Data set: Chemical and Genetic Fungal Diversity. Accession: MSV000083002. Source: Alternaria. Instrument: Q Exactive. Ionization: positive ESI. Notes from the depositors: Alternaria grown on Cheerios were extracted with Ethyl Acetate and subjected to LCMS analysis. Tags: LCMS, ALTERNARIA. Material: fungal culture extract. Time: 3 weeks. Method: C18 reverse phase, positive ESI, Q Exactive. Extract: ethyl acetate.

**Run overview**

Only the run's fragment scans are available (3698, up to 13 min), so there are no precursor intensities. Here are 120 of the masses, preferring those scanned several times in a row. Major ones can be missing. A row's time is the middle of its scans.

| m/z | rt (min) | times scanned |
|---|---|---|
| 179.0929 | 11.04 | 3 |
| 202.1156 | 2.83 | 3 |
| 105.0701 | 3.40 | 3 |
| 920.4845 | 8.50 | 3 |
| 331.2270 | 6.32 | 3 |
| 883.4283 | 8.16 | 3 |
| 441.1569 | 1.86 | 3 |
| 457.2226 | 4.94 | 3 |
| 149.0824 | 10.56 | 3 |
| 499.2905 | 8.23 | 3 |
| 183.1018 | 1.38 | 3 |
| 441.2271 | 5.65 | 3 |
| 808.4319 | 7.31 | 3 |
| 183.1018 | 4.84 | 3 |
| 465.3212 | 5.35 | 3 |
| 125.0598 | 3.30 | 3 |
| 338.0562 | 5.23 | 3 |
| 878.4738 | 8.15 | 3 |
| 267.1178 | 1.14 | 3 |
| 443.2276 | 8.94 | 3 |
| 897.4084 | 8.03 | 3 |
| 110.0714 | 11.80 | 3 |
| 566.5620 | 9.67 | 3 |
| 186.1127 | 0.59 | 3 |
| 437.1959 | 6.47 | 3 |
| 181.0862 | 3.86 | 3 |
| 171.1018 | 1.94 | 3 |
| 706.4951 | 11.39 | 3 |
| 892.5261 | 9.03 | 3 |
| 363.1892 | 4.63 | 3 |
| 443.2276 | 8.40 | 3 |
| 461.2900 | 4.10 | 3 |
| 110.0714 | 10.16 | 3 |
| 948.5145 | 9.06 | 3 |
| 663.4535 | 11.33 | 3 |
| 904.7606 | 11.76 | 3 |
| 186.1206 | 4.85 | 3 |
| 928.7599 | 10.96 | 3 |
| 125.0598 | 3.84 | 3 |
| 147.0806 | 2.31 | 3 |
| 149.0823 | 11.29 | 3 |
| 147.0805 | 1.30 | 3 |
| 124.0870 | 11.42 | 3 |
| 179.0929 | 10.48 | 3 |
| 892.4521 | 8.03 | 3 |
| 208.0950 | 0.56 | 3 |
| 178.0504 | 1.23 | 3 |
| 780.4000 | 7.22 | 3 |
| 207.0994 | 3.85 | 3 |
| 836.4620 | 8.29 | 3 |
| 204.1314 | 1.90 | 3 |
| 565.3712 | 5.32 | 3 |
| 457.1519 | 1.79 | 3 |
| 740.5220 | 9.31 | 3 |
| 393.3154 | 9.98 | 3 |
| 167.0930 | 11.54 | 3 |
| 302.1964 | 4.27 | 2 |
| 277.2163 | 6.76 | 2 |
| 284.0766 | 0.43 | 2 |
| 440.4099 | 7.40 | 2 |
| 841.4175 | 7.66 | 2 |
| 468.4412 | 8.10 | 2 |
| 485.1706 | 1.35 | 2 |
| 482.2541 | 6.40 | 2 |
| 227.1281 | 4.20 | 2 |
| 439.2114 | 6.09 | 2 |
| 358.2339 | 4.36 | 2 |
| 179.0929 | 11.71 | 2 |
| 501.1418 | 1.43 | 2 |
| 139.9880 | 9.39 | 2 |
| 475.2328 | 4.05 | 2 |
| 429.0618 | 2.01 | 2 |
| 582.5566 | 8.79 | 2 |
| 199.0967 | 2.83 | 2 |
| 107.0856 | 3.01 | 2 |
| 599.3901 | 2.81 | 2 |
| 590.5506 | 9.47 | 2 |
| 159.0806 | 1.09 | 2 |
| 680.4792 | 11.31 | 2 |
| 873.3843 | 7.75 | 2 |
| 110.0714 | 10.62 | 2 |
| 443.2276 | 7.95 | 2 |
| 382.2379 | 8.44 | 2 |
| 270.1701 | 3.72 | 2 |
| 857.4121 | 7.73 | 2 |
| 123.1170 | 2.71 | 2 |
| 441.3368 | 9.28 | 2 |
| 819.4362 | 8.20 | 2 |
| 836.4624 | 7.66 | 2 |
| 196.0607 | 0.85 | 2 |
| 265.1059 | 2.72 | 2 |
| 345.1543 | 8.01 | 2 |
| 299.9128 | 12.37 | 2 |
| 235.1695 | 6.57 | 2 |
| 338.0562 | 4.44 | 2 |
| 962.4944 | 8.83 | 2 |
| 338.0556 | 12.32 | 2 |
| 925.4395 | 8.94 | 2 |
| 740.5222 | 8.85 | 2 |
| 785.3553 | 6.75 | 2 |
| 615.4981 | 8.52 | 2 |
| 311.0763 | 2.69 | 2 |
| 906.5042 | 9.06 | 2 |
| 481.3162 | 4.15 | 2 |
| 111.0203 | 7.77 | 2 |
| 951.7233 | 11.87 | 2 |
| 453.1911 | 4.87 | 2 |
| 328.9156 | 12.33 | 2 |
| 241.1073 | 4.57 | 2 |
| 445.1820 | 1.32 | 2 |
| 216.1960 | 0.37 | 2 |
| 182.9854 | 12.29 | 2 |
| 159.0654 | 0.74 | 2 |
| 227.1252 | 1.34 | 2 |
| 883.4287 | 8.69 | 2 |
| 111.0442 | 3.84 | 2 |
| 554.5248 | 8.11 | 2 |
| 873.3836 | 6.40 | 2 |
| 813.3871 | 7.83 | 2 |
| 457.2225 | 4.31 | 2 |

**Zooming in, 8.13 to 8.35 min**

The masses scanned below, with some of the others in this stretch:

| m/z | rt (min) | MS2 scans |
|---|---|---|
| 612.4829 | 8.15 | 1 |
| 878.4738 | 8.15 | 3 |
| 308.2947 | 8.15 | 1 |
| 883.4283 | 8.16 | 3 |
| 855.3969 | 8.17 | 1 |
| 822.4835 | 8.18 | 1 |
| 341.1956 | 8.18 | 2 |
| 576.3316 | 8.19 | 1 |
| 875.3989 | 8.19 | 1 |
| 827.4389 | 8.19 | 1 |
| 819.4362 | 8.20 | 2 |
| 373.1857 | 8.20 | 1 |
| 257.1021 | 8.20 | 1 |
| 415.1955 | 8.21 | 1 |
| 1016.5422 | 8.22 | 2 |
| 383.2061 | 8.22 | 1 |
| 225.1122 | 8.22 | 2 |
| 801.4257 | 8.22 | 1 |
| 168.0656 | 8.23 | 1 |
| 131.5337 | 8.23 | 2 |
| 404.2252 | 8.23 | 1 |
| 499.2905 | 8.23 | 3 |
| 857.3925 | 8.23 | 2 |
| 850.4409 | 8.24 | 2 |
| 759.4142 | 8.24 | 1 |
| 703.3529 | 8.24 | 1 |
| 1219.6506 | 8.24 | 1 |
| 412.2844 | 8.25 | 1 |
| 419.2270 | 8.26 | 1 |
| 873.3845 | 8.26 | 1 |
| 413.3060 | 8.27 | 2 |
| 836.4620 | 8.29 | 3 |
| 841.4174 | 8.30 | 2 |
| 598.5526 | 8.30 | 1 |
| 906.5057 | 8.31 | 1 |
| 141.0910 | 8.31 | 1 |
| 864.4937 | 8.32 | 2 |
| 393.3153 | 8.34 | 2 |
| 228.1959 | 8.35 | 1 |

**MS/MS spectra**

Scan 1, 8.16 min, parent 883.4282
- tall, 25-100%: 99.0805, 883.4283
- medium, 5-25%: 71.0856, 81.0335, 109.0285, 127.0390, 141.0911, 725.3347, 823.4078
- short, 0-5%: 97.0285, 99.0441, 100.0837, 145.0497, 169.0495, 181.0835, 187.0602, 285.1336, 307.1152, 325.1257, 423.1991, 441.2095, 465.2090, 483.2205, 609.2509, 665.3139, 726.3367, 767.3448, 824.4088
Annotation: Ion formula probably C42H68NaO18+. This scan alone may not settle the call. Confidence 0.74.
Annotated peaks:
- m/z 71.0856 C5H11+
- m/z 81.0335 C5H5O+
- m/z 97.0285 C5H5O2+
- m/z 99.0441 C5H7O2+
- m/z 99.0805 C6H11O+
- m/z 109.0285 C6H5O2+
- m/z 127.0390 C6H7O3+
- m/z 141.0911 C8H13O2+
- m/z 145.0497 C6H9O4+
- m/z 169.0495 C8H9O4+
- m/z 181.0835 C8H14NaO3+
- m/z 187.0602 C8H11O5+
- m/z 285.1336 C14H21O6+
- m/z 307.1152 C14H20NaO6+
- m/z 325.1257 C14H22NaO7+
- m/z 423.1991 C20H32NaO8+
- m/z 441.2095 C20H34NaO9+
- m/z 465.2090 C22H34NaO9+
- m/z 483.2205 C22H36NaO10+
- m/z 609.2509 C28H42NaO13+
- m/z 665.3139 C32H50NaO13+
- m/z 725.3347 C34H54NaO15+
- m/z 767.3448 C36H56NaO16+
- m/z 823.4078 C40H64NaO16+
- m/z 883.4283 C42H68NaO18+ precursor

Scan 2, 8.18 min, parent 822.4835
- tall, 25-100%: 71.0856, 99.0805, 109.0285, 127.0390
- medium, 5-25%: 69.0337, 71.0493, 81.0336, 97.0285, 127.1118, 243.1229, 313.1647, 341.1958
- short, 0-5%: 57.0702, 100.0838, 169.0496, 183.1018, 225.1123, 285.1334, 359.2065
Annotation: Fragments with one fitting formula: 127.1118 C8H15O+, 127.0390 C6H7O3+, 109.0285 C6H5O2+, 99.0805 C6H11O+, 97.0285 C5H5O2+, 81.0336 C5H5O+, 71.0856 C5H11+, 71.0493 C4H7O+, 69.0337 C4H5O+.

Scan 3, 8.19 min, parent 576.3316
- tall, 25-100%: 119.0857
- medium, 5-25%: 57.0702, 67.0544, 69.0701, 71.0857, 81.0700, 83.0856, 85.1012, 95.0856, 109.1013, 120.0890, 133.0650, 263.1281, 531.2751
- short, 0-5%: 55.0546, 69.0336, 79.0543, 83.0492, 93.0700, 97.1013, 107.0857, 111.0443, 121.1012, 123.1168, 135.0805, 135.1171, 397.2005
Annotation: Tentative formulas, best first: C35H46NO6+, score 0.58. Assuming C35H46NO6+: assigned product ions: 531.2751 C33H39O6+, 263.1281 C15H19O4+, 133.0650 C9H9O+, 123.1168 C9H15+, 119.0857 C9H11+, 109.1013 C8H13+, 95.0856 C7H11+, 85.1012 C6H13+, 83.0856 C6H11+, 81.0700 C6H9+, 71.0857 C5H11+, 69.0701 C5H9+, 67.0544 C5H7+, 57.0702 C4H9+.

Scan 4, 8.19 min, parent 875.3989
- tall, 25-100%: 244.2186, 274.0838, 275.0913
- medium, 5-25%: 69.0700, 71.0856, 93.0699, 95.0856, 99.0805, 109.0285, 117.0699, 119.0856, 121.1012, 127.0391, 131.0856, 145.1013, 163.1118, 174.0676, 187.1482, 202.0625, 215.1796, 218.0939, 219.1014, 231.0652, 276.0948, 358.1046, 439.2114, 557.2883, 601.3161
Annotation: Fragments with one fitting formula: 163.1118 C11H15O+, 145.1013 C11H13+, 131.0856 C10H11+, 127.0391 C6H7O3+, 119.0856 C9H11+, 117.0699 C9H9+, 109.0285 C6H5O2+, 99.0805 C6H11O+, 95.0856 C7H11+, 93.0699 C7H9+, 71.0856 C5H11+, 69.0700 C5H9+.

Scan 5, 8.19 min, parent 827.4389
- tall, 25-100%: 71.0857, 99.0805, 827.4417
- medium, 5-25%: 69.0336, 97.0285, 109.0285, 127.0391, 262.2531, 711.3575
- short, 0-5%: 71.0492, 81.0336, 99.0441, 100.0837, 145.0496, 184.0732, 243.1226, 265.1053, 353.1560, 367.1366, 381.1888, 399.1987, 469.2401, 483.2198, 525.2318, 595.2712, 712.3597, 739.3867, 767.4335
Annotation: Fragments with one fitting formula: 145.0496 C6H9O4+, 127.0391 C6H7O3+, 109.0285 C6H5O2+, 99.0805 C6H11O+, 99.0441 C5H7O2+, 97.0285 C5H5O2+, 81.0336 C5H5O+, 71.0857 C5H11+, 71.0492 C4H7O+, 69.0336 C4H5O+.

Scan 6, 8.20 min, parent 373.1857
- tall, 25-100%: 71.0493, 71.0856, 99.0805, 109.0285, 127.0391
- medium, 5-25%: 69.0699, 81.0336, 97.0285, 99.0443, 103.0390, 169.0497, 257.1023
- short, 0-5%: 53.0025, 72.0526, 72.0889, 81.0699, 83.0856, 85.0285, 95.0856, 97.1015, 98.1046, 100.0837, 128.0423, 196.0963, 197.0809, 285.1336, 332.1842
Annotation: Ion formula probably C18H29O8+. Confidence 0.59.
Annotated peaks:
- m/z 69.0699 C5H9+
- m/z 71.0493 C4H7O+
- m/z 71.0856 C5H11+
- m/z 81.0336 C5H5O+
- m/z 97.0285 C5H5O2+
- m/z 97.1015 C7H13+
- m/z 99.0443 C5H7O2+
- m/z 99.0805 C6H11O+
- m/z 103.0390 C4H7O3+
- m/z 109.0285 C6H5O2+
- m/z 127.0391 C6H7O3+
- m/z 169.0497 C8H9O4+
- m/z 257.1023 C12H17O6+

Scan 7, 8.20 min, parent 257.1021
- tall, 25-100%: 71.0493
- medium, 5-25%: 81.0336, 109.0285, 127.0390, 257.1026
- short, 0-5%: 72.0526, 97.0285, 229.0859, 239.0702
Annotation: Composition C12H17O6+; not identified further. Confidence 1.00.
Annotated peaks:
- m/z 71.0493 C4H7O+
- m/z 81.0336 C5H5O+
- m/z 109.0285 C6H5O2+
- m/z 127.0390 C6H7O3+
- m/z 257.1026 C12H17O6+ precursor

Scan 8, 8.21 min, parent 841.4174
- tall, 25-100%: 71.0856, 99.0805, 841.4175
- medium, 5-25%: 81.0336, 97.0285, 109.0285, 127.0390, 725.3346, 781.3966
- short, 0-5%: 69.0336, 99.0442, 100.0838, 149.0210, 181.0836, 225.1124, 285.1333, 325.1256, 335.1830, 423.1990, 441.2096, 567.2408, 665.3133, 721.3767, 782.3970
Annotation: Ion formula probably C40H66NaO17+. Confidence 0.64.
Annotated peaks:
- m/z 71.0856 C5H11+
- m/z 81.0336 C5H5O+
- m/z 97.0285 C5H5O2+
- m/z 99.0805 C6H11O+
- m/z 109.0285 C6H5O2+
- m/z 127.0390 C6H7O3+
- m/z 441.2096 C20H34NaO9+
- m/z 725.3346 C34H54NaO15+
- m/z 781.3966 C38H62NaO15+
- m/z 841.4175 C40H66NaO17+ precursor

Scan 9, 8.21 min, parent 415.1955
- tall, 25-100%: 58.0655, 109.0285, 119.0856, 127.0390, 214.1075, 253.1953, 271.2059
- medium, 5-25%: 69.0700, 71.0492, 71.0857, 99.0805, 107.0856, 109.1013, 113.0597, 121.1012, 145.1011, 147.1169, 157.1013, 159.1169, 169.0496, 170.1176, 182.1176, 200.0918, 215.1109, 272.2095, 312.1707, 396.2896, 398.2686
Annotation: Ion formula probably C19H28N4NaO5+. The call may need more than this one scan. Confidence 0.55.
Annotated peaks:
- m/z 58.0655 C3H8N+
- m/z 69.0700 C5H9+
- m/z 71.0492 C4H7O+
- m/z 71.0857 C5H11+
- m/z 99.0805 C6H11O+
- m/z 107.0856 C8H11+
- m/z 109.0285 C6H5O2+
- m/z 109.1013 C8H13+
- m/z 113.0597 C6H9O2+
- m/z 119.0856 C9H11+
- m/z 127.0390 C6H7O3+
- m/z 145.1011 C11H13+
- m/z 147.1169 C11H15+
- m/z 157.1013 C12H13+
- m/z 159.1169 C12H15+
- m/z 169.0496 C8H9O4+
- m/z 170.1176 C9H16NO2+
- m/z 182.1176 C10H16NO2+
- m/z 200.0918 C9H14NO4+
- m/z 214.1075 C10H16NO4+
- m/z 312.1707 C18H22N3O2+

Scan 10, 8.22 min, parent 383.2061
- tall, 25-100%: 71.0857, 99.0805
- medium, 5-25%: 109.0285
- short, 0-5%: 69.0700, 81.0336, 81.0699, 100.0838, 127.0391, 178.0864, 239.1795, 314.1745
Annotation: Ion formula probably C20H31O7+. This ion alone may not settle the call. Confidence 0.72.
Annotated peaks:
- m/z 71.0857 C5H11+
- m/z 99.0805 C6H11O+
- m/z 109.0285 C6H5O2+

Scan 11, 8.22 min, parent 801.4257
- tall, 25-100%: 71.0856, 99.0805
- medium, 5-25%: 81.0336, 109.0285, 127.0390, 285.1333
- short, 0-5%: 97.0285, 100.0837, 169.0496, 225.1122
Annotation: Ion formula probably C40H65O16+. Confidence 0.51.
Annotated peaks:
- m/z 71.0856 C5H11+
- m/z 81.0336 C5H5O+
- m/z 99.0805 C6H11O+
- m/z 109.0285 C6H5O2+
- m/z 127.0390 C6H7O3+
- m/z 285.1333 C14H21O6+

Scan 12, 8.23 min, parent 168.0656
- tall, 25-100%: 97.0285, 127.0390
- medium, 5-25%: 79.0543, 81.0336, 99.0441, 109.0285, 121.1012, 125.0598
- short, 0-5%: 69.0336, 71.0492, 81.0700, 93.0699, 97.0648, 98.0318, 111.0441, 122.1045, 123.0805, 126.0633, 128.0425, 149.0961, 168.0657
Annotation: Composition C8H10NO3+; not identified further. Confidence 0.96.
Annotated peaks:
- m/z 79.0543 C6H7+
- m/z 81.0336 C5H5O+
- m/z 81.0700 C6H9+
- m/z 93.0699 C7H9+
- m/z 97.0285 C5H5O2+
- m/z 99.0441 C5H7O2+
- m/z 109.0285 C6H5O2+
- m/z 111.0441 C6H7O2+
- m/z 125.0598 C7H9O2+
- m/z 127.0390 C6H7O3+
- m/z 168.0657 C8H10NO3+ precursor

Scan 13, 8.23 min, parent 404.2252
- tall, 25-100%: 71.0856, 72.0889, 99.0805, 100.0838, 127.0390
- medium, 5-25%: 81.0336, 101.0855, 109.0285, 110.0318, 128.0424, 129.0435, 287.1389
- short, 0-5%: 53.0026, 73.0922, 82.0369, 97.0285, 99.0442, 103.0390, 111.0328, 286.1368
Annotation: Fragments with one fitting formula: 127.0390 C6H7O3+, 109.0285 C6H5O2+, 99.0805 C6H11O+, 81.0336 C5H5O+, 71.0856 C5H11+.

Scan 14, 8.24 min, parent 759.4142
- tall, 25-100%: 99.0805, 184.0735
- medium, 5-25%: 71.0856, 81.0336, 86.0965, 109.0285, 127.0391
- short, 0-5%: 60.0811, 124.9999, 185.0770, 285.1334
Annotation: Fragments with one fitting formula: 127.0391 C6H7O3+, 109.0285 C6H5O2+, 99.0805 C6H11O+, 86.0965 C5H12N+, 81.0336 C5H5O+, 71.0856 C5H11+.

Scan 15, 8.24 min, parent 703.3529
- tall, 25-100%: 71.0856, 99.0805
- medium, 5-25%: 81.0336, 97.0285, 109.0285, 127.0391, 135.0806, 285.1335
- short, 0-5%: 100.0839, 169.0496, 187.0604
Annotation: Tentative formulas, best first: C34H55O15+, score 0.69. Top candidate: [M+H]+ of C34H54O15. Assuming C34H55O15+: assigned ions: 285.1335 C14H21O6+, 135.0806 C9H11O+, 127.0391 C6H7O3+, 109.0285 C6H5O2+, 99.0805 C6H11O+, 97.0285 C5H5O2+, 81.0336 C5H5O+, 71.0856 C5H11+.

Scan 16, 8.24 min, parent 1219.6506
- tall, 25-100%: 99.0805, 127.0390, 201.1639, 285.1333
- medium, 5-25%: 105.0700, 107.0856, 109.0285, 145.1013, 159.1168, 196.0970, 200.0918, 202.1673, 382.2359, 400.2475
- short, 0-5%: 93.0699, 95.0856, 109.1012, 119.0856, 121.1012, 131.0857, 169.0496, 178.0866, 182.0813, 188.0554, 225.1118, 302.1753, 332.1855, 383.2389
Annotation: Fragments with one fitting formula: 159.1168 C12H15+, 145.1013 C11H13+, 127.0390 C6H7O3+, 109.0285 C6H5O2+, 107.0856 C8H11+, 105.0700 C8H9+, 99.0805 C6H11O+.

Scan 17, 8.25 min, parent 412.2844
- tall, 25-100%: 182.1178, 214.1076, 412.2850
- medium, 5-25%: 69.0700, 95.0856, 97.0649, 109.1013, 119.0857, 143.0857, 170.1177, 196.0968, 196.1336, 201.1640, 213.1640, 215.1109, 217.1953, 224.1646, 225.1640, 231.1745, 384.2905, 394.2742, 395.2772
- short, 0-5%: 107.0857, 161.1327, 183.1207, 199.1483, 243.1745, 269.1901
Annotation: Composition C26H38NO3+; not identified further. Confidence 0.99. Class: Prenol lipids.
Annotated peaks:
- m/z 69.0700 C5H9+
- m/z 95.0856 C7H11+
- m/z 97.0649 C6H9O+
- m/z 109.1013 C8H13+
- m/z 119.0857 C9H11+
- m/z 143.0857 C11H11+
- m/z 161.1327 C12H17+
- m/z 170.1177 C9H16NO2+
- m/z 182.1178 C10H16NO2+
- m/z 196.0968 C10H14NO3+
- m/z 196.1336 C11H18NO2+
- m/z 201.1640 C15H21+
- m/z 213.1640 C16H21+
- m/z 217.1953 C16H25+
- m/z 224.1646 C13H22NO2+
- m/z 225.1640 C17H21+
- m/z 231.1745 C16H23O+
- m/z 243.1745 C17H23O+
- m/z 384.2905 C25H38NO2+
- m/z 394.2742 C26H36NO2+
- m/z 412.2850 C26H38NO3+ precursor

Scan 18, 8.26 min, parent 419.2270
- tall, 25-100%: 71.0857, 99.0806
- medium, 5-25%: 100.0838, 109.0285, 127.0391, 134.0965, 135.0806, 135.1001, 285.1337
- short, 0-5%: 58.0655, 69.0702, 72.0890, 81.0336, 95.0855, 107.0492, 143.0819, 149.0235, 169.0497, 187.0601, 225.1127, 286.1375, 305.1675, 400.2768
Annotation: Ion formula probably C20H35O9+. Confidence 0.51.
Annotated peaks:
- m/z 71.0857 C5H11+
- m/z 81.0336 C5H5O+
- m/z 99.0806 C6H11O+
- m/z 109.0285 C6H5O2+
- m/z 127.0391 C6H7O3+
- m/z 135.0806 C9H11O+
- m/z 149.0235 C8H5O3+
- m/z 285.1337 C14H21O6+

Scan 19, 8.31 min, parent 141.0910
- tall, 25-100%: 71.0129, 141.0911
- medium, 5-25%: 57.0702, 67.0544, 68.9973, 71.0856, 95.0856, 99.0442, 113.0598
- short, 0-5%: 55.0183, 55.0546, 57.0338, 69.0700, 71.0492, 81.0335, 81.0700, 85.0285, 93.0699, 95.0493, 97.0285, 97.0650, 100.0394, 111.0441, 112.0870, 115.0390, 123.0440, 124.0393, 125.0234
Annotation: Composition C8H13O2+; not identified further. Confidence 1.00.
Annotated peaks:
- m/z 55.0183 C3H3O+
- m/z 55.0546 C4H7+
- m/z 57.0338 C3H5O+
- m/z 57.0702 C4H9+
- m/z 67.0544 C5H7+
- m/z 68.9973 C3HO2+
- m/z 69.0700 C5H9+
- m/z 71.0129 C3H3O2+
- m/z 71.0492 C4H7O+
- m/z 71.0856 C5H11+
- m/z 81.0335 C5H5O+
- m/z 81.0700 C6H9+
- m/z 85.0285 C4H5O2+
- m/z 93.0699 C7H9+
- m/z 95.0493 C6H7O+
- m/z 95.0856 C7H11+
- m/z 97.0285 C5H5O2+
- m/z 97.0650 C6H9O+
- m/z 99.0442 C5H7O2+
- m/z 111.0441 C6H7O2+
- m/z 113.0598 C6H9O2+
- m/z 141.0911 C8H13O2+ precursor

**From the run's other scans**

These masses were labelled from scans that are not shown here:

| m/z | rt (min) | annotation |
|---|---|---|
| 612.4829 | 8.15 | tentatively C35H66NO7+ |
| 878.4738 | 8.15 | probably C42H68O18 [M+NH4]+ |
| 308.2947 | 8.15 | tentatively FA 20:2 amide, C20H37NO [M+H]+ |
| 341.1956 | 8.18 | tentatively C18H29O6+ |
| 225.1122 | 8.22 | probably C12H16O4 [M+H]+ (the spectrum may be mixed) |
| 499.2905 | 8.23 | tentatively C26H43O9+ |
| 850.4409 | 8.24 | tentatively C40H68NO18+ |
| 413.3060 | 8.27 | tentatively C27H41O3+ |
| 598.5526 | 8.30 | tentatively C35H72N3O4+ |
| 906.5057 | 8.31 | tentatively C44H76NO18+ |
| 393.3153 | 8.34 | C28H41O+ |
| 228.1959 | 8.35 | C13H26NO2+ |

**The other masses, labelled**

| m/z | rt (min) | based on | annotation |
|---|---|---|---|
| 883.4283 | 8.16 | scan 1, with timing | probably [M+Na]+ of the molecule that gives 878.4738 (C42H68O18) |
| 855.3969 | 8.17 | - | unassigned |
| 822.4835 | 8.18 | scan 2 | unassigned |
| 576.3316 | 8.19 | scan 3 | unassigned |
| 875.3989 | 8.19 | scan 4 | unassigned |
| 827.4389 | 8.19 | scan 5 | unassigned |
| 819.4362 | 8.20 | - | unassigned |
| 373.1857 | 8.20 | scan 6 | tentatively C18H29O8+ |
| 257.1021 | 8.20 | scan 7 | C12H17O6+ |
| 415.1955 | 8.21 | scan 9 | tentatively C19H28N4NaO5+ |
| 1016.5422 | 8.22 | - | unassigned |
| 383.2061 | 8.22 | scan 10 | tentatively C20H31O7+ |
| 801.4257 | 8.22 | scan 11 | tentatively C40H65O16+ |
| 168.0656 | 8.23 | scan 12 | C8H10NO3+ |
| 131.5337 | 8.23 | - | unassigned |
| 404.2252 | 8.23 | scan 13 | unassigned |
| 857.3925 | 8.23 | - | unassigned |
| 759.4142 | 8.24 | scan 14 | unassigned |
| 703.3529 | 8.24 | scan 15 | unassigned |
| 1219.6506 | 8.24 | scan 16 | unassigned |
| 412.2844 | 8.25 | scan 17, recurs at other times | C26H38NO3+ (perhaps background, or a peak's tail) |
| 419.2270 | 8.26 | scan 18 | tentatively C20H35O9+ |
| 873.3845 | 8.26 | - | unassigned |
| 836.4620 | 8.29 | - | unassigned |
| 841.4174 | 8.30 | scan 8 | tentatively C40H66NaO17+ |
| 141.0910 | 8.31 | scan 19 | C8H13O2+ |
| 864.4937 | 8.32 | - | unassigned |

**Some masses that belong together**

- At 8.15 min, 2 masses probably come from one molecule, C42H68O18: 878.4738 [M+NH4]+ and 883.4283 [M+Na]+.